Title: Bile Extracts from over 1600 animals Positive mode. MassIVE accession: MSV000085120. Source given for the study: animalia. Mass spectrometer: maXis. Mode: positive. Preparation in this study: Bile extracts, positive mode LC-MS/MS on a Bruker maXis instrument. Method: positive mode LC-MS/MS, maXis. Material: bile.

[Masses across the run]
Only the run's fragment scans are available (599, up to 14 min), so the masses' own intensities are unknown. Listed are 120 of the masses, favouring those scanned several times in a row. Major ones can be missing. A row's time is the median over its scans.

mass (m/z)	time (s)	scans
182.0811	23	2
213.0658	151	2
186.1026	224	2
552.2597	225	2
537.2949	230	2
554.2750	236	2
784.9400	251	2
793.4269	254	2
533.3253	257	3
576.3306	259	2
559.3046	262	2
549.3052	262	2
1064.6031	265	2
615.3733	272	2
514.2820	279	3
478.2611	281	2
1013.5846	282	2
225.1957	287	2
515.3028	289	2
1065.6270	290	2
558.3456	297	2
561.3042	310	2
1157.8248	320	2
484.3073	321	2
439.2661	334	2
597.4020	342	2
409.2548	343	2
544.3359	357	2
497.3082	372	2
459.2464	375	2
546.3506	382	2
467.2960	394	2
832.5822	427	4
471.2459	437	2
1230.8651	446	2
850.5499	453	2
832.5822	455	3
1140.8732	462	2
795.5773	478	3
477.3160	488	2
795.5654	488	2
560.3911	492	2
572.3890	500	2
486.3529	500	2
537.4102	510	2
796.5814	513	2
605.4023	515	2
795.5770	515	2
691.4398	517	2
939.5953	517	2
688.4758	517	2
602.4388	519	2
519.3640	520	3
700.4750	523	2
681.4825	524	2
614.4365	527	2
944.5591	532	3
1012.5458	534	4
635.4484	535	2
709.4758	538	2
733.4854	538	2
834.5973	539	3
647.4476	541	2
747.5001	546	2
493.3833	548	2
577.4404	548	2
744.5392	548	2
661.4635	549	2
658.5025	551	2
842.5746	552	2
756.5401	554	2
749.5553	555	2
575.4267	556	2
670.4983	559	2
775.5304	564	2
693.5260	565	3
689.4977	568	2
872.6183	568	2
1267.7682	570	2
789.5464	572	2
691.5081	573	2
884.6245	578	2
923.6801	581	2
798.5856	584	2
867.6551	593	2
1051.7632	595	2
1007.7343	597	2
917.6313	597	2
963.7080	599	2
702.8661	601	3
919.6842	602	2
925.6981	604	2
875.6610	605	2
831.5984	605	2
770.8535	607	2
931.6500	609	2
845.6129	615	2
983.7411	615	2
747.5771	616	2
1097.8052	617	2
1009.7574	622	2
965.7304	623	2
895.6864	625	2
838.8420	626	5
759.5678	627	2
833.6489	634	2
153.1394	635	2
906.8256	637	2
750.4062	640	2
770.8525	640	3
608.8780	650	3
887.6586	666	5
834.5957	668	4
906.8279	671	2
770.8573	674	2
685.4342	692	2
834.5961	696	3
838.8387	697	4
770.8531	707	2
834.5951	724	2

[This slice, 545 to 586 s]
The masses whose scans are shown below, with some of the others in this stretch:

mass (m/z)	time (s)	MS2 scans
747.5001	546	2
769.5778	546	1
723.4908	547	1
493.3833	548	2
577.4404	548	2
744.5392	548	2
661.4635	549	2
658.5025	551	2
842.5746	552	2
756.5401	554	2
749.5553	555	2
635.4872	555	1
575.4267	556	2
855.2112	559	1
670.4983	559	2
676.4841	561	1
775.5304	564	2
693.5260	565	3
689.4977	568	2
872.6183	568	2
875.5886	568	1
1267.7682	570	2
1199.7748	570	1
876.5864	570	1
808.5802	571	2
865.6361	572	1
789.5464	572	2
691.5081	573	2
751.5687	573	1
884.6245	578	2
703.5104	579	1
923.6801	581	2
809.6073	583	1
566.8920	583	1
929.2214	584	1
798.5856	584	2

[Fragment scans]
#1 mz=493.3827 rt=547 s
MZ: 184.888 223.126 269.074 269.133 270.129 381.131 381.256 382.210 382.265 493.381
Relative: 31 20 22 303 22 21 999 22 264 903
Tentative formulas, best first: C25H53N2O7+ 0.15.

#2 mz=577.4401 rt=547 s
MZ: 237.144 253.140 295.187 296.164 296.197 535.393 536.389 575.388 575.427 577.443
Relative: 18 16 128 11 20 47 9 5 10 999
Best ion formula, uncertain: C35H61O6+. This scan alone may not settle the call.
Peak assignments:
- m/z 295.187 C17H27O4+
- m/z 535.393 C32H55O6+ (C3H6 lost)
- m/z 577.443 C35H61O6+ precursor

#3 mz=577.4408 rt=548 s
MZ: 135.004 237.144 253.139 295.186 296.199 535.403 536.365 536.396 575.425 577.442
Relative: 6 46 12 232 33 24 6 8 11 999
Best ion formula, uncertain: C35H61O6+. This scan alone may not settle the call.

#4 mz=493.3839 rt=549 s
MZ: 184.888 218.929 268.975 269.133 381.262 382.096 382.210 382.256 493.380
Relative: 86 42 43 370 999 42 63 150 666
Tentative formulas, best first: C30H53O5+ 0.09.

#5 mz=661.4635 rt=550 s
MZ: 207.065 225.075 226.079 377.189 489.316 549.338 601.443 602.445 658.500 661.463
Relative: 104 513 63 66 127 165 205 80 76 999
Precursor loses C2H4O2 to 601.443. Tentative formulas, best first: C37H66NaO8+ 0.15.

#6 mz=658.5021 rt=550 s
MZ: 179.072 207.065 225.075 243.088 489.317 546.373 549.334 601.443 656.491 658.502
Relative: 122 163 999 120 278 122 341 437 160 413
Best ion formula, uncertain: C39H70NaO6+.

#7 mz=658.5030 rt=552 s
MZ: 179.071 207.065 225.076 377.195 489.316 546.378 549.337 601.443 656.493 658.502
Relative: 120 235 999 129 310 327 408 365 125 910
Best ion formula, uncertain: C39H70NaO6+.

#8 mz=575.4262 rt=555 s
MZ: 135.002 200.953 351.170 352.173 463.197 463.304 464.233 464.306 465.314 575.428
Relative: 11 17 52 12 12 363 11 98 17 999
Likely formula C33H60O6 ([M+Na]+, ion C33H60NaO6+). This scan alone may not settle the call.
Chance of each structure for C33H60O6 [M+Na]+:
- tris(2-ethylhexyl) cyclohexane-1,2,4-tricarboxylate, CCCCC(CC)COC(=O)C1CCC(C(=O)OCC(CC)CCCC)C(C(=O)OCC(CC)CCCC)C1 22%
- tris(2-ethylhexyl) cyclohexane-1,3,5-tricarboxylate, CCCCC(CC)COC(=O)C1CC(C(=O)OCC(CC)CCCC)CC(C(=O)OCC(CC)CCCC)C1 7%
- tris(2-ethylhexyl) cyclohexane-1,2,3-tricarboxylate, CCCCC(CC)COC(=O)C1CCCC(C(=O)OCC(CC)CCCC)C1C(=O)OCC(CC)CCCC 3%
- not listed 68%
Peak assignments:
- m/z 463.304 C25H44NaO6+
- m/z 465.314 C25H46NaO6+
- m/z 575.428 C33H60NaO6+ precursor

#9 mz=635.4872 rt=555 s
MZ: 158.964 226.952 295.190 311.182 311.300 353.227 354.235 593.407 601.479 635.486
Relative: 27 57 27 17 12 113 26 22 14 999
Likely formula C36H68O7 ([M+Na]+, ion C36H68NaO7+). This scan alone may not settle the call.
Peak assignments:
- m/z 353.227 C18H34NaO5+
- m/z 635.486 C36H68NaO7+ precursor

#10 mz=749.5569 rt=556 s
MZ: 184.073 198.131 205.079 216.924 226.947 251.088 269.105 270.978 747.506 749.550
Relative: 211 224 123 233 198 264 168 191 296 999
Best ion formula, uncertain: C43H78N2O6P+.

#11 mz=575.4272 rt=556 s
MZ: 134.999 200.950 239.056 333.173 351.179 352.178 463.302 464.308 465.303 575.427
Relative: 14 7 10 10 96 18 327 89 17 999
Best ion formula, uncertain: C33H60NaO6+. This scan alone may not settle the call.
Chance of each structure for C33H60O6 [M+Na]+:
- tris(2-ethylhexyl) cyclohexane-1,2,4-tricarboxylate, CCCCC(CC)COC(=O)C1CCC(C(=O)OCC(CC)CCCC)C(C(=O)OCC(CC)CCCC)C1 9%
- tris(2-ethylhexyl) cyclohexane-1,3,5-tricarboxylate, CCCCC(CC)COC(=O)C1CC(C(=O)OCC(CC)CCCC)CC(C(=O)OCC(CC)CCCC)C1 4%
- tris(6-methylheptyl) cyclohexane-1,2,4-tricarboxylate, CC(C)CCCCCOC(=O)C1CCC(C(=O)OCCCCCC(C)C)C(C(=O)OCCCCCC(C)C)C1 4%
- tris(6-methylheptyl) cyclohexane-1,3,5-tricarboxylate, CC(C)CCCCCOC(=O)C1CC(C(=O)OCCCCCC(C)C)CC(C(=O)OCCCCCC(C)C)C1 3%
- tris(2-ethylhexyl) cyclohexane-1,2,3-tricarboxylate, CCCCC(CC)COC(=O)C1CCCC(C(=O)OCC(CC)CCCC)C1C(=O)OCC(CC)CCCC 3%
- not listed 77%
Peak assignments:
- m/z 351.179 C17H28NaO6+
- m/z 463.302 C25H44NaO6+
- m/z 575.427 C33H60NaO6+ precursor

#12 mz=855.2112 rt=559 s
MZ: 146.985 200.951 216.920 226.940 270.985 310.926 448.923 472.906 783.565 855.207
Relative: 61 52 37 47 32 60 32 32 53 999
Best ion formula, uncertain: C42H40NaO18+. This scan alone may not settle the call.

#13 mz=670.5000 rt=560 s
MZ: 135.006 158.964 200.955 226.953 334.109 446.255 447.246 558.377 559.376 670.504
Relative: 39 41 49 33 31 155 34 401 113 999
Best ion formula, uncertain: C39H69NNaO6+. This ion alone may not settle the call.
Peak assignments:
- m/z 135.006 C5H4NaO3+
- m/z 558.377 C31H53NNaO6+
- m/z 670.504 C39H69NNaO6+ precursor

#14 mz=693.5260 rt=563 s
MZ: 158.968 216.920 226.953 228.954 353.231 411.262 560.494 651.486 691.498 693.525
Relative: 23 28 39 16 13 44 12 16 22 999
Likely inorganic or metal-containing ion. This scan alone may not settle the call.

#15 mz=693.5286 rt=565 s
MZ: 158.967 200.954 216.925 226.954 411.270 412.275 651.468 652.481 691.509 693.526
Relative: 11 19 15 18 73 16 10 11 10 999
Likely inorganic or metal-containing ion. This scan alone may not settle the call.

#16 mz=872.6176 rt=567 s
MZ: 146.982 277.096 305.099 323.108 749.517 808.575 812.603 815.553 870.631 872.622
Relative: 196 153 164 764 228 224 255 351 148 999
Best ion formula, uncertain: C49H87NNaO10+. This ion alone may not settle the call.

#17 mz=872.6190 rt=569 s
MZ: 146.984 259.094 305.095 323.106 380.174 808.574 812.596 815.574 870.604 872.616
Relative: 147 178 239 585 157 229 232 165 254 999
Best ion formula, uncertain: C49H87NNaO10+. This ion alone may not settle the call.
Peak assignments:
- m/z 812.596 C47H83NNaO8+ (C2H4O2 lost)
- m/z 872.616 C49H87NNaO10+ precursor

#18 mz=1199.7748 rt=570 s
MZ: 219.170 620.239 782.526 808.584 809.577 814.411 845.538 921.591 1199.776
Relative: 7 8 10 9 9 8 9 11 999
[M+Na]+ of C73H108O12; best candidate, uncertain: Antioxidant 1010, CC(C)(C)c1cc(CCC(=O)OCC(COC(=O)CCc2cc(C(C)(C)C)c(O)c(C(C)(C)C)c2)(COC(=O)CCc2cc(C(C)(C)C)c(O)c(C(C)(C)C)c2)COC(=O)CCc2cc(C(C)(C)C)c(O)c(C(C)(C)C)c2)cc(C(C)(C)C)c1O.
Peak assignments:
- m/z 219.170 C13H24NaO+
- m/z 1199.776 C73H108NaO12+ precursor

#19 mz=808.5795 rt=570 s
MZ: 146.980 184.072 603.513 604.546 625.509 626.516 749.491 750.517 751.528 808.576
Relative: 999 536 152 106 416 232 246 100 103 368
Ion formula C46H83NO8P+; adduct and structure open.
Peak assignments:
- m/z 751.528 C43H76O8P+ (C3H7N lost)
- m/z 808.576 C46H83NO8P+ precursor

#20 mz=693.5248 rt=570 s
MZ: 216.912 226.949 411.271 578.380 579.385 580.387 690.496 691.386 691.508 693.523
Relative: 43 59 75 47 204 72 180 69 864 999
Likely inorganic or metal-containing ion. This scan alone may not settle the call.

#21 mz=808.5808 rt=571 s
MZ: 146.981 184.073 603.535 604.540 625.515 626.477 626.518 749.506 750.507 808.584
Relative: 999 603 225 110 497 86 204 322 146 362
Ion formula C46H83NO8P+; adduct and structure open. This scan alone may not settle the call.
Peak assignments:
- m/z 603.535 C39H71O4+
- m/z 749.506 C43H74O8P+ (C3H9N lost)
- m/z 808.584 C46H83NO8P+ precursor

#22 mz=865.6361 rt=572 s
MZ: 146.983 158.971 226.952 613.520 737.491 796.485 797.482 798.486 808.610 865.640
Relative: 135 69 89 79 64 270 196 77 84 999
Best ion formula, uncertain: C49H90N2O8P+. This ion alone may not settle the call.

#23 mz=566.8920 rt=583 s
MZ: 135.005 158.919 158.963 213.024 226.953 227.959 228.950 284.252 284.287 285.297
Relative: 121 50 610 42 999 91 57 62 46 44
Likely salt cluster ion.

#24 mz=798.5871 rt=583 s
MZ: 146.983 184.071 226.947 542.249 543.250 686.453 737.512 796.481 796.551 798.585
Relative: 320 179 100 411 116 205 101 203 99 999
Best ion formula, uncertain: C45H83NO8P+. What was isolated is the M+2 isotope of that ion.

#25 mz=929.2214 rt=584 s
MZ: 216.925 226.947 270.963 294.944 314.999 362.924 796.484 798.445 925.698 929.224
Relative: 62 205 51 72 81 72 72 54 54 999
Likely siloxane background ion. This scan alone may not settle the call.

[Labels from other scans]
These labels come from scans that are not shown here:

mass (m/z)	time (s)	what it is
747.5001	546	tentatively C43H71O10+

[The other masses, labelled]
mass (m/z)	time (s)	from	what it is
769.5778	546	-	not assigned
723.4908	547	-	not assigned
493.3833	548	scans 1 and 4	not assigned
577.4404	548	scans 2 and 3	tentatively C35H61O6+
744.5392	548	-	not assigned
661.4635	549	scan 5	not assigned
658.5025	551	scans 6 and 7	perhaps an isotope peak of C39H70NaO6+
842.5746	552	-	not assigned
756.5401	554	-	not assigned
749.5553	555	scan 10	tentatively C43H78N2O6P+
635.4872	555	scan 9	probably C36H68O7 [M+Na]+
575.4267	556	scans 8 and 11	probably C33H60O6 [M+Na]+
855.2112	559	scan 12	tentatively C42H40NaO18+
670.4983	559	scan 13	tentatively C39H69NNaO6+
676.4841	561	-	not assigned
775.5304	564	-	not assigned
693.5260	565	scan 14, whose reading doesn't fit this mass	not assigned
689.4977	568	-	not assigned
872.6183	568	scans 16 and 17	tentatively C49H87NNaO10+
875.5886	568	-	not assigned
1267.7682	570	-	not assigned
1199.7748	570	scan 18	tentatively Antioxidant 1010, C73H108O12 [M+Na]+, usually a lab contaminant
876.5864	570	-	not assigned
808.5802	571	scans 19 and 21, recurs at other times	C46H83NO8P+ (perhaps background, or a peak's tail)
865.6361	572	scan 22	tentatively C49H90N2O8P+
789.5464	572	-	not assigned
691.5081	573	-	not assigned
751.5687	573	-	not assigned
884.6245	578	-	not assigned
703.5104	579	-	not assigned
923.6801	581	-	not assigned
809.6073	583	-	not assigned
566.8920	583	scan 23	probably a salt cluster ion
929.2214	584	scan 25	probably a siloxane background ion
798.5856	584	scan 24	perhaps an isotope peak of C45H83NO8P+